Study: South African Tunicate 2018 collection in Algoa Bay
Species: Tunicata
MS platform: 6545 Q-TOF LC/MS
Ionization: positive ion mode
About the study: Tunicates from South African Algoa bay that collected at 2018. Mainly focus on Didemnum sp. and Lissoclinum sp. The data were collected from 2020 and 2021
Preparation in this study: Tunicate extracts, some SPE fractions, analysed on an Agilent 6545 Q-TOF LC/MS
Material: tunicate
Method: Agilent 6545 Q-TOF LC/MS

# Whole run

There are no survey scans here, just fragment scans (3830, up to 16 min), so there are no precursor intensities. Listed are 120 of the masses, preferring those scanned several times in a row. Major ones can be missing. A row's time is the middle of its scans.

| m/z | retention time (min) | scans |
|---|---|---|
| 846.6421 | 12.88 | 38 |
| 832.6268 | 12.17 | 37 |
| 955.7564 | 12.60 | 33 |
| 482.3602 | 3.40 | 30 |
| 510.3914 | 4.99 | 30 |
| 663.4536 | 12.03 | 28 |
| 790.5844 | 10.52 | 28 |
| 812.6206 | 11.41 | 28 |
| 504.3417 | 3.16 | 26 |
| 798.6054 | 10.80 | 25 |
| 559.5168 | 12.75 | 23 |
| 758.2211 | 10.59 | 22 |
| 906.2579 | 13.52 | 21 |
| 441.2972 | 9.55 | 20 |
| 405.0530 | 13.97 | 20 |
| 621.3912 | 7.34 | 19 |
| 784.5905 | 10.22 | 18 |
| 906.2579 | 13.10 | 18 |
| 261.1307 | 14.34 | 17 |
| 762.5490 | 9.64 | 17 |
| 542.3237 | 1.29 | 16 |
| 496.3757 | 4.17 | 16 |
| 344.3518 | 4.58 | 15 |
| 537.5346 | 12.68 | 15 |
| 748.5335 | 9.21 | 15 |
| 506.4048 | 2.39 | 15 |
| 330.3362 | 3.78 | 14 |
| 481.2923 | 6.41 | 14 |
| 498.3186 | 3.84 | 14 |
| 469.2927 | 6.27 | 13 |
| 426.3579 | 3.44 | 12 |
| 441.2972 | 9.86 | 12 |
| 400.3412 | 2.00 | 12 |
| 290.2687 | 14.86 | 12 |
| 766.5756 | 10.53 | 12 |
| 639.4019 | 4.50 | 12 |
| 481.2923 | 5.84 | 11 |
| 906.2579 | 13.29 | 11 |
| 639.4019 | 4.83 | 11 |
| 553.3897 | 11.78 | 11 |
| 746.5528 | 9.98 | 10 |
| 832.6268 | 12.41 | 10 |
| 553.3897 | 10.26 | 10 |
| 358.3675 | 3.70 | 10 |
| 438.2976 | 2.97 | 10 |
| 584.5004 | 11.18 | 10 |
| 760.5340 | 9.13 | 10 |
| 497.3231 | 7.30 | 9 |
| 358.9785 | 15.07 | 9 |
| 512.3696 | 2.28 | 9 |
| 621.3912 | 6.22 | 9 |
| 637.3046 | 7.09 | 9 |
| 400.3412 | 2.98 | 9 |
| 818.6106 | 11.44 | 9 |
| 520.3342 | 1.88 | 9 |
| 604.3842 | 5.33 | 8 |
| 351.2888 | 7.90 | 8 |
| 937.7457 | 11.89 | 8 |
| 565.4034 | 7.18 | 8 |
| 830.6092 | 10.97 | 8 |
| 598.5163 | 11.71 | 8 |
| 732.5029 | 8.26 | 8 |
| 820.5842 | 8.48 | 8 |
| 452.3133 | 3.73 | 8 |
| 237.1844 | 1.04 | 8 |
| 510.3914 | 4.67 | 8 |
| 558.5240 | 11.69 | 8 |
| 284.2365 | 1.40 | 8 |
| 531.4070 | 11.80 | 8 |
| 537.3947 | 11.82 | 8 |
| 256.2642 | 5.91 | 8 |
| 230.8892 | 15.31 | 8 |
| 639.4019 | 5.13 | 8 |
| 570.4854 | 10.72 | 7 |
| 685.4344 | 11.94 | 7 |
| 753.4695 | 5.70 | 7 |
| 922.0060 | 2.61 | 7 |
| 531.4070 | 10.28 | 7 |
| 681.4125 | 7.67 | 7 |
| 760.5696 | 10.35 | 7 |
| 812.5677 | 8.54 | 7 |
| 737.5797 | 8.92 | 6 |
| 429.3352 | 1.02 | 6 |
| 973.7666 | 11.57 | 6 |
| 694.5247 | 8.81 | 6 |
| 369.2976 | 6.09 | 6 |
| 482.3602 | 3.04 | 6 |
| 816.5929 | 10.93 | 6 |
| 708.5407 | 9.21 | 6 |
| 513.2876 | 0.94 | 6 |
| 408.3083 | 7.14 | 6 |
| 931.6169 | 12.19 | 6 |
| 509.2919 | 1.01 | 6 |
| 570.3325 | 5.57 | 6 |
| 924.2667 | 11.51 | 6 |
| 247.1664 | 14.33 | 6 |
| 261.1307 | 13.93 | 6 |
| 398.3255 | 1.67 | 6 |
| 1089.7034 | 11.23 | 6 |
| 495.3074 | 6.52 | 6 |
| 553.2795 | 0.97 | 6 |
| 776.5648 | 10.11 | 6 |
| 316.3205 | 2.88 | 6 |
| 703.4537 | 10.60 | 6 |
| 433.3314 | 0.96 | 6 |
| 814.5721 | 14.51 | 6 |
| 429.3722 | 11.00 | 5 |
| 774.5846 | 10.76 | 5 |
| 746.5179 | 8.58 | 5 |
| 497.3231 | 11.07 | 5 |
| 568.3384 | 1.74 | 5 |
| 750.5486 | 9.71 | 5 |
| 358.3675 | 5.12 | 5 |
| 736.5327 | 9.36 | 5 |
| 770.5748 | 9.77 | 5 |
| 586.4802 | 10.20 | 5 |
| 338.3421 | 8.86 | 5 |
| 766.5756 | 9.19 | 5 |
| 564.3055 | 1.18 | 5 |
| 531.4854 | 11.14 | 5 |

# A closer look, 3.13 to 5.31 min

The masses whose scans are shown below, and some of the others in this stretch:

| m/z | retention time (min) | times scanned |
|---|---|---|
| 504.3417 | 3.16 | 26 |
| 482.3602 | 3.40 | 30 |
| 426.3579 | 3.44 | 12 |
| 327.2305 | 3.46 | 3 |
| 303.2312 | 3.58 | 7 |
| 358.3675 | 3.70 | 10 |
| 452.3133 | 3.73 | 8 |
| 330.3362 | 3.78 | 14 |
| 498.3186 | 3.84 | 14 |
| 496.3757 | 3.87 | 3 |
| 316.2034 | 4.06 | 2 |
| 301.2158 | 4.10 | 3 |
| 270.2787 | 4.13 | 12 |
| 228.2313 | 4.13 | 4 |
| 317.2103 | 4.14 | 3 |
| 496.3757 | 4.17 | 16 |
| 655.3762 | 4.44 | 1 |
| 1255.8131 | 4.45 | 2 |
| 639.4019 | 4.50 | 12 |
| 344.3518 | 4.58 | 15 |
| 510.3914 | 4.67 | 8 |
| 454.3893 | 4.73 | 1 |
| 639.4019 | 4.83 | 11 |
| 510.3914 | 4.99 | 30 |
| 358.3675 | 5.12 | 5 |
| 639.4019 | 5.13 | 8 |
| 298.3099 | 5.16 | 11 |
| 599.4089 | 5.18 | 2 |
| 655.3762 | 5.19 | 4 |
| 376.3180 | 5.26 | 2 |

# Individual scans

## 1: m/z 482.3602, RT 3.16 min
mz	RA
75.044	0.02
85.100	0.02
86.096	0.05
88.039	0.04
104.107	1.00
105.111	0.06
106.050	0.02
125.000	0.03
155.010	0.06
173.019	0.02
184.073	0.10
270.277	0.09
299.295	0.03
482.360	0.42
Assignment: LPC O-16:0, C24H52NO6P, [M+H]+ (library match). Branching and the place of the chain on the backbone are not determined.
Assigned peaks:
- m/z 75.044 C3H7O2+
- m/z 86.096 C5H12N+
- m/z 104.107 C5H14NO+
- m/z 125.000 C2H6O4P+
- m/z 184.073 C5H15NO4P+
- m/z 482.360 C24H53NO6P+ (precursor)

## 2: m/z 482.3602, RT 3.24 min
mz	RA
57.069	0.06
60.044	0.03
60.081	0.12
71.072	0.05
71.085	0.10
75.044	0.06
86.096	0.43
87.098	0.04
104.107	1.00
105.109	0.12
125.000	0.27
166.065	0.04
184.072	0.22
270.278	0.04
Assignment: [M+H]+ of LPC O-16:0, C24H52NO6P; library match, given at the level the spectrum supports. Branching and the place of the chain on the backbone are not determined.
Assigned peaks:
- m/z 57.069 C4H9+
- m/z 60.081 C3H10N+
- m/z 71.085 C5H11+
- m/z 75.044 C3H7O2+
- m/z 86.096 C5H12N+
- m/z 104.107 C5H14NO+
- m/z 125.000 C2H6O4P+
- m/z 184.072 C5H15NO4P+

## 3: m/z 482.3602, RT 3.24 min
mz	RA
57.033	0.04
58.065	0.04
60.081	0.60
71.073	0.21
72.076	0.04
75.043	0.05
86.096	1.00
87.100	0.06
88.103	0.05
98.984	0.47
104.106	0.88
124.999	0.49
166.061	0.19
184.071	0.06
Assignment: C24H53NO6P+; most likely C24H52NO6P as [M+H]+. No structure assigned.
Assigned peaks:
- m/z 57.033 C3H5O+
- m/z 58.065 C3H8N+
- m/z 60.081 C3H10N+
- m/z 75.043 C3H7O2+
- m/z 86.096 C5H12N+
- m/z 98.984 H4O4P+
- m/z 104.106 C5H14NO+
- m/z 124.999 C2H6O4P+

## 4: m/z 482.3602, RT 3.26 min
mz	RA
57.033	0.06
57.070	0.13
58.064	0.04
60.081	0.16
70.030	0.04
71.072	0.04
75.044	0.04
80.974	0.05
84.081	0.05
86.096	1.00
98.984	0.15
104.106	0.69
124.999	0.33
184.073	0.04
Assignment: C24H53NO6P+; most likely C24H52NO6P as [M+H]+. No structure assigned.
Assigned peaks:
- m/z 57.033 C3H5O+
- m/z 57.070 C4H9+
- m/z 58.064 C3H8N+
- m/z 60.081 C3H10N+
- m/z 75.044 C3H7O2+
- m/z 80.974 H2O3P+
- m/z 84.081 C5H10N+
- m/z 86.096 C5H12N+
- m/z 98.984 H4O4P+
- m/z 104.106 C5H14NO+

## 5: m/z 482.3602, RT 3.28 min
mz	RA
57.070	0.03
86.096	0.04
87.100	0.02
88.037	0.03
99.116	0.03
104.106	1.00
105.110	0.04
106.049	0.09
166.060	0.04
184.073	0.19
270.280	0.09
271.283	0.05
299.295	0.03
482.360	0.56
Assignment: C24H52NO6P, [M+H]+: LPC O-16:0 or an isomer (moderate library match). Branching and the place of the chain on the backbone are not determined.
Assigned peaks:
- m/z 57.070 C4H9+
- m/z 86.096 C5H12N+
- m/z 104.106 C5H14NO+
- m/z 184.073 C5H15NO4P+
- m/z 482.360 C24H53NO6P+ (precursor)

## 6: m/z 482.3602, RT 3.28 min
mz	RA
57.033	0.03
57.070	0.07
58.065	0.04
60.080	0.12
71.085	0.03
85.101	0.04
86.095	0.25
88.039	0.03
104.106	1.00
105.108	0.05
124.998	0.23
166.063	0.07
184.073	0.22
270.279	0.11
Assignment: LPC O-16:0, C24H52NO6P, [M+H]+ (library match).
Assigned peaks:
- m/z 57.070 C4H9+
- m/z 60.080 C3H10N+
- m/z 71.085 C5H11+
- m/z 85.101 C6H13+
- m/z 86.095 C5H12N+
- m/z 104.106 C5H14NO+
- m/z 184.073 C5H15NO4P+

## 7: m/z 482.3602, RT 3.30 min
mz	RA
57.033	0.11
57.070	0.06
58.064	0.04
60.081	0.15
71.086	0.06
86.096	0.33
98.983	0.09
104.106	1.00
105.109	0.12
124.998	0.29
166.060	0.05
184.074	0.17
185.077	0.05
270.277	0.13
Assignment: C24H52NO6P, [M+H]+: LPC O-16:0 or an isomer (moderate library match).
Assigned peaks:
- m/z 57.070 C4H9+
- m/z 60.081 C3H10N+
- m/z 71.086 C5H11+
- m/z 86.096 C5H12N+
- m/z 104.106 C5H14NO+
- m/z 184.074 C5H15NO4P+

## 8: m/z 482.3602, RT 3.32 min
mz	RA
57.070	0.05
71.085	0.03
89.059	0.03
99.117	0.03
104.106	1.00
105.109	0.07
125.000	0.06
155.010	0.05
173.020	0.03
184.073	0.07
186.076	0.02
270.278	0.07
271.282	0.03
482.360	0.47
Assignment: C24H52NO6P, [M+H]+: LPC O-16:0 or an isomer (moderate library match). Alternative with the same formula: PC O-16:0.
Assigned peaks:
- m/z 57.070 C4H9+
- m/z 104.106 C5H14NO+
- m/z 125.000 C2H6O4P+
- m/z 184.073 C5H15NO4P+
- m/z 482.360 C24H53NO6P+ (precursor)

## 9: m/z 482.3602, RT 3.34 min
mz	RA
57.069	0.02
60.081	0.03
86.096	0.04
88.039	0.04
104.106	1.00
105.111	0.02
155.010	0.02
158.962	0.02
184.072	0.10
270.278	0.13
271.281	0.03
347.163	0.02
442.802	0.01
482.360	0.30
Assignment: [M+H]+ of LPC O-16:0, C24H52NO6P; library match, given at the level the spectrum supports. The spectrum gives chain length, not branching or attachment site.
Assigned peaks:
- m/z 57.069 C4H9+
- m/z 60.081 C3H10N+
- m/z 86.096 C5H12N+
- m/z 104.106 C5H14NO+
- m/z 184.072 C5H15NO4P+
- m/z 482.360 C24H53NO6P+ (precursor)

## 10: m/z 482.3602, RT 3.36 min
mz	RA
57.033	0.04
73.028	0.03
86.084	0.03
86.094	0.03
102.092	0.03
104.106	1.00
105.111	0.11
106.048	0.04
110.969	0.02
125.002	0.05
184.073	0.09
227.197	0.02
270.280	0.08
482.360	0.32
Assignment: C24H52NO6P, [M+H]+: LPC O-16:0 or an isomer (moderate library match). Ambiguous: PC O-16:0 fits too.
Assigned peaks:
- m/z 104.106 C5H14NO+
- m/z 184.073 C5H15NO4P+
- m/z 482.360 C24H53NO6P+ (precursor)

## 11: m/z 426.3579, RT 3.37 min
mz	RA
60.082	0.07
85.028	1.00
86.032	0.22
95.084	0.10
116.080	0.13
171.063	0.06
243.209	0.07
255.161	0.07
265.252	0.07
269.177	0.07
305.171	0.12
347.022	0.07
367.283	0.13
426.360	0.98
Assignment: Lipid: CAR 18:1 (C25H47NO4, [M+H]+). Double-bond position and branching are not determined.
Assigned peaks:
- m/z 60.082 C3H10N+
- m/z 85.028 C4H5O2+
- m/z 265.252 C18H33O+ (loss of C7H15NO3)
- m/z 367.283 C22H39O4+ (loss of C3H9N)
- m/z 426.360 C25H48NO4+ (precursor)

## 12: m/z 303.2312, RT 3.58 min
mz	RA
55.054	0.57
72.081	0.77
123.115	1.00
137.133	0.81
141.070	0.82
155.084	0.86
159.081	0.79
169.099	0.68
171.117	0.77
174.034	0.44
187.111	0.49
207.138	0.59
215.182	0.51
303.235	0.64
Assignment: Low-mass fragments fit 171.117 C13H15+, 72.081 C4H10N+, 55.054 C4H7+.

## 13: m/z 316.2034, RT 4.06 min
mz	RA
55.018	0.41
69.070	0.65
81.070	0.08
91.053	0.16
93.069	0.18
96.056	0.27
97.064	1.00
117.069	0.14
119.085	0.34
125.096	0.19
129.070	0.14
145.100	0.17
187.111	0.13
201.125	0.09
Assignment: Low-mass fragments fit 145.100 C11H13+, 129.070 C10H9+, 119.085 C9H11+, 91.053 C7H7+, 81.070 C6H9+, 69.070 C5H9+, 55.018 C3H3O+. Possible markers: 91.053 (benzyl or tropylium). Ranked ion formulas (unconfirmed): C16H31NO3P+, score 0.39.

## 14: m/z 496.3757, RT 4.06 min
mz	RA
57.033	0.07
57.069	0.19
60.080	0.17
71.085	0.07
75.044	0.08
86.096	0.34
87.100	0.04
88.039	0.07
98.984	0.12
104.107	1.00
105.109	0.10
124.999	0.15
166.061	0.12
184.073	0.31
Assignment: A weak lead: LPC O-17:0, C25H54NO6P, [M+H]+.
Assigned peaks:
- m/z 57.033 C3H5O+
- m/z 57.069 C4H9+
- m/z 60.080 C3H10N+
- m/z 71.085 C5H11+
- m/z 75.044 C3H7O2+
- m/z 86.096 C5H12N+
- m/z 88.039 C3H6NO2+
- m/z 98.984 H4O4P+
- m/z 104.107 C5H14NO+
- m/z 124.999 C2H6O4P+
- m/z 184.073 C5H15NO4P+

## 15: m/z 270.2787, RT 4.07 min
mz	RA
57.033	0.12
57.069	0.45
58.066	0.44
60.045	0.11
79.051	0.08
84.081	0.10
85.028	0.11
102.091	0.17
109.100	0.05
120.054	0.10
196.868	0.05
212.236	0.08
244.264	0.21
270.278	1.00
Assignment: C17H36NO+; most likely C17H35NO as [M+H]+. No structure assigned.
Assigned peaks:
- m/z 57.033 C3H5O+
- m/z 57.069 C4H9+
- m/z 58.066 C3H8N+
- m/z 60.045 C2H6NO+
- m/z 84.081 C5H10N+ (loss of C12H26O)
- m/z 102.091 C5H12NO+ (loss of C12H24)
- m/z 212.236 C14H30N+ (loss of C3H6O)
- m/z 244.264 C15H34NO+ (loss of C2H2)
- m/z 270.278 C17H36NO+ (precursor)

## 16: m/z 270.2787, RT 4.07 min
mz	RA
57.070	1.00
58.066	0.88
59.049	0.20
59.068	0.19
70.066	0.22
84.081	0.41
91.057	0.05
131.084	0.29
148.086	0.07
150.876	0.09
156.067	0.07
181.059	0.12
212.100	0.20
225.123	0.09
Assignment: Ion formula probably C17H36NO+. A better scan would help confirm this.
Assigned peaks:
- m/z 57.070 C4H9+
- m/z 58.066 C3H8N+
- m/z 59.049 C3H7O+
- m/z 70.066 C4H8N+
- m/z 84.081 C5H10N+ (loss of C12H26O)

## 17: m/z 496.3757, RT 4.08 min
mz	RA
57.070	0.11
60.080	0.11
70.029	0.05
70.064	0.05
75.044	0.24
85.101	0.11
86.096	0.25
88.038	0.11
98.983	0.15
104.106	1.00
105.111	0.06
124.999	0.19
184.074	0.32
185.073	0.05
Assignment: A weak lead: LPC O-17:0, C25H54NO6P, [M+H]+.
Assigned peaks:
- m/z 57.070 C4H9+
- m/z 60.080 C3H10N+
- m/z 70.029 C3H4NO+
- m/z 70.064 C4H8N+
- m/z 75.044 C3H7O2+
- m/z 85.101 C6H13+
- m/z 86.096 C5H12N+
- m/z 88.038 C3H6NO2+
- m/z 98.983 H4O4P+
- m/z 104.106 C5H14NO+
- m/z 124.999 C2H6O4P+
- m/z 184.074 C5H15NO4P+

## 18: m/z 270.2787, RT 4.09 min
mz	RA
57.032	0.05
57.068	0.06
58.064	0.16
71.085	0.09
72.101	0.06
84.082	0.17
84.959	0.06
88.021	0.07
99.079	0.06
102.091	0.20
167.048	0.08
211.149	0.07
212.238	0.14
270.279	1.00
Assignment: C17H36NO+; most likely C17H35NO as [M+H]+. No structure assigned.
Assigned peaks:
- m/z 58.064 C3H8N+
- m/z 71.085 C5H11+ (loss of C12H25NO)
- m/z 84.082 C5H10N+ (loss of C12H26O)
- m/z 102.091 C5H12NO+ (loss of C12H24)
- m/z 212.238 C14H30N+ (loss of C3H6O)
- m/z 270.279 C17H36NO+ (precursor)

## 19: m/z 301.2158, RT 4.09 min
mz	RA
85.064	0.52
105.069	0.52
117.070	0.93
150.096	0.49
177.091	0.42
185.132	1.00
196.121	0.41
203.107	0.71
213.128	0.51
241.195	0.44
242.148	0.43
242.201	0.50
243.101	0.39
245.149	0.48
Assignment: The ion is C20H29O2+.
Assigned peaks:
- m/z 85.064 C5H9O+
- m/z 105.069 C8H9+ (loss of C12H20O2)
- m/z 117.070 C9H9+ (loss of C11H20O2)
- m/z 177.091 C11H13O2+ (loss of C9H16)
- m/z 185.132 C14H17+ (loss of C6H12O2)
- m/z 203.107 C13H15O2+ (loss of C7H14)
- m/z 213.128 C15H17O+ (loss of C5H12O)
- m/z 241.195 C18H25+ (loss of C2H4O2)

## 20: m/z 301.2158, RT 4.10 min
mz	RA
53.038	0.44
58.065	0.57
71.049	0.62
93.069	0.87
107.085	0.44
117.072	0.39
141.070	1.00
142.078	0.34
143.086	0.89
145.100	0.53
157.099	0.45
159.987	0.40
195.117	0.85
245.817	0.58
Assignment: C20H29O2+; most likely C20H28O2 as [M+H]+. No structure assigned.

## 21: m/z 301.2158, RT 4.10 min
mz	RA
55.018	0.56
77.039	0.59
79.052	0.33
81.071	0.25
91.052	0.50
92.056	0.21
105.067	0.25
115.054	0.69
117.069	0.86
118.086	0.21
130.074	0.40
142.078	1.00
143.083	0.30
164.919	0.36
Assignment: C20H29O2+; most likely C20H28O2 as [M+H]+. No structure assigned.
Chance of each structure for C20H28O2 [M+H]+:
- Etynodiol, C#CC1(O)CCC2C3CCC4=CC(O)CCC4C3CCC21C 39%
- 3.alpha.-Hydroxynorethynodrel, C#CC1(O)CCC2C3CCC4=C(CCC(O)C4)C3CCC21C 8%
- C#CC1(O)CC2CCC3C4CCC(=O)C4(C)CCC3C2(C)C1 6%
- C#CC1(O)CCC2C3CCC4CC(=O)CCC4C3CCC21C 6%
- other 41%
Assigned peaks:
- m/z 55.018 C3H3O+
- m/z 77.039 C6H5+
- m/z 115.054 C9H7+ (loss of C11H22O2)
- m/z 117.069 C9H9+ (loss of C11H20O2)
- m/z 142.078 C11H10+•

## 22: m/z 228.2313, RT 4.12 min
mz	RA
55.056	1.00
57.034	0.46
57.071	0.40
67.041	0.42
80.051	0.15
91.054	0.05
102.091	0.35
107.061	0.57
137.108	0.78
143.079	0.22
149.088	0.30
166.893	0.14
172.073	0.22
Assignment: The ion is C14H30NO+. A better scan would help confirm this. Some main peaks are unassigned, so the spectrum may be mixed.

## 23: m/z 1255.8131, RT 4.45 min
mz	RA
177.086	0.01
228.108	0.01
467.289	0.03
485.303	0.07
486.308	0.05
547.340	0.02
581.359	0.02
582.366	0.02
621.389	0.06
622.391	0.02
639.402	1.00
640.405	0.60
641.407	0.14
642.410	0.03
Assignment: The ion is C80H112NaO10+. Another ion of the same compound would help confirm this. Some main peaks are unassigned, so the spectrum may be mixed.

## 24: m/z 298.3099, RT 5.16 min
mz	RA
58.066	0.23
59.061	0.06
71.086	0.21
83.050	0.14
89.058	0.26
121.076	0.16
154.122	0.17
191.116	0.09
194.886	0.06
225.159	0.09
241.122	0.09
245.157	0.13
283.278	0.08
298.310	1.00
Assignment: C19H40NO+; most likely C19H39NO as [M+H]+. No structure assigned.

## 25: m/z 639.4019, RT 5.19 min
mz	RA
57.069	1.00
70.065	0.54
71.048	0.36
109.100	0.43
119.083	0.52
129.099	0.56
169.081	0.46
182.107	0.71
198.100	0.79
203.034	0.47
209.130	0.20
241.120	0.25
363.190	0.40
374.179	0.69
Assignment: Low-mass fragments fit 70.065 C4H8N+, 57.069 C4H9+. Possible markers: 70.065 (proline immonium).

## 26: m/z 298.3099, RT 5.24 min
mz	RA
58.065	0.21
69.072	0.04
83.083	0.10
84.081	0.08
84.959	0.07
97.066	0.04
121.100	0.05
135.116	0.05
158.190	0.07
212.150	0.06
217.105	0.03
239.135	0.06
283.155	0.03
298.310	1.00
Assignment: C19H40NO+; most likely C19H39NO as [M+H]+. No structure assigned.

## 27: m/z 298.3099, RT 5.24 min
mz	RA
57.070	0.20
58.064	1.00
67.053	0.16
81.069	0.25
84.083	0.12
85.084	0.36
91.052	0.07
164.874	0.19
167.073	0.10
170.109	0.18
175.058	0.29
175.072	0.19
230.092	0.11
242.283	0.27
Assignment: C19H40NO+; most likely C19H39NO as [M+H]+. No structure assigned.

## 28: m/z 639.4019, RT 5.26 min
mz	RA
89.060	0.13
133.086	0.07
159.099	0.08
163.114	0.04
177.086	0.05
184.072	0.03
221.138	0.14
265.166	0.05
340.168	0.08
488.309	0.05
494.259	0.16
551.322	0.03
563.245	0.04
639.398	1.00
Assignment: The ion is C40H56NaO5+. A better scan would help confirm this.

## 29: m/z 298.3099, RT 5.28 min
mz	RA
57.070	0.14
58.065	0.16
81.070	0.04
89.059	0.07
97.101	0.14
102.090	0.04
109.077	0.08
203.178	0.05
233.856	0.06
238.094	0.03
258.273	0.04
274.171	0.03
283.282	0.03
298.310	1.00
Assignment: C19H40NO+; most likely C19H39NO as [M+H]+. No structure assigned.
Chance of each structure for C19H39NO [M+H]+:
- Tridemorph, CCCCCCCCCCCCCN1CC(C)OC(C)C1 24%
- other 76%
Assigned peaks:
- m/z 57.070 C4H9+
- m/z 58.065 C3H8N+
- m/z 81.070 C6H9+
- m/z 97.101 C7H13+
- m/z 102.090 C5H12NO+ (loss of C14H28)
- m/z 298.310 C19H40NO+ (precursor)

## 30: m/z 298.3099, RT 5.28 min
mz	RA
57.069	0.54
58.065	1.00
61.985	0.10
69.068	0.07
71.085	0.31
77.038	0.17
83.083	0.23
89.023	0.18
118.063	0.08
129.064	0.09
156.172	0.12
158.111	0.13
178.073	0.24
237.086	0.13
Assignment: C19H40NO+; most likely C19H39NO as [M+H]+. No structure assigned.
Assigned peaks:
- m/z 57.069 C4H9+
- m/z 58.065 C3H8N+
- m/z 71.085 C5H11+

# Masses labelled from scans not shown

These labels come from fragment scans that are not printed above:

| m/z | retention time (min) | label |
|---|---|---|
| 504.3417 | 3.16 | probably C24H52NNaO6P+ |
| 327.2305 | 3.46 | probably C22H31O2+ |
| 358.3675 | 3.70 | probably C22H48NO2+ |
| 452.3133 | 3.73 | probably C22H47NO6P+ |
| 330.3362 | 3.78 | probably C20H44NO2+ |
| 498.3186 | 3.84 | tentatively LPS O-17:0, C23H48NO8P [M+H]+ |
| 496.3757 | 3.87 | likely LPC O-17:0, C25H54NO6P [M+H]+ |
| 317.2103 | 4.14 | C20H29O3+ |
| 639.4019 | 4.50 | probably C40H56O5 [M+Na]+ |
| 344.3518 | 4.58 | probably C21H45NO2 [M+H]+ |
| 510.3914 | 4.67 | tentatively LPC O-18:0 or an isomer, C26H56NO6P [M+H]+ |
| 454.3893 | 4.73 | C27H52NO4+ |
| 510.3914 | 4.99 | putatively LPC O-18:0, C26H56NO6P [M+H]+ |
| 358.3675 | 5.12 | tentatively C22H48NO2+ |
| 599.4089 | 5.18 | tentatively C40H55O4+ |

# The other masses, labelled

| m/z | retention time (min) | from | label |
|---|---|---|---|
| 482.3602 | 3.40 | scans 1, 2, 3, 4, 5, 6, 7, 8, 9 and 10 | putatively LPC O-16:0, C24H52NO6P [M+H]+ |
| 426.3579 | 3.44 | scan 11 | CAR 18:1, C25H47NO4 [M+H]+ |
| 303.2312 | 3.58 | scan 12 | not assigned |
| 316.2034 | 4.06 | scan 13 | not assigned |
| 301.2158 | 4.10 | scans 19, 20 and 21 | probably C20H28O2 [M+H]+ |
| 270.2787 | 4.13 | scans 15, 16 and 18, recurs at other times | probably C17H35NO [M+H]+ (perhaps background, or a peak's tail) |
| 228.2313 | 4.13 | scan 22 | probably C14H30NO+ (the spectrum may be mixed) |
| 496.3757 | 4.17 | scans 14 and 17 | tentatively LPC O-17:0, C25H54NO6P [M+H]+ |
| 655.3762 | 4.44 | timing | probably [M+K]+ of the molecule that gives 639.4019 (C40H56O5) |
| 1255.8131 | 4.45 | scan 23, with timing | probably [2M+Na]+ of the molecule that gives 639.4019 (C40H56O5) |
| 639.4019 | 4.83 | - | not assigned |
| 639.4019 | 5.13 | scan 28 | probably C40H56NaO5+ |
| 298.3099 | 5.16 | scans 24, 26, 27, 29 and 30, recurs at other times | probably C19H39NO [M+H]+ (perhaps background, or a peak's tail) |
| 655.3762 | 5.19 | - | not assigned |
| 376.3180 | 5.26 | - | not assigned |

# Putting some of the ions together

- At 4.50 min, 3 masses probably come from one molecule, C40H56O5: 639.4019 [M+Na]+, 655.3762 [M+K]+ and 1255.8131 [2M+Na]+.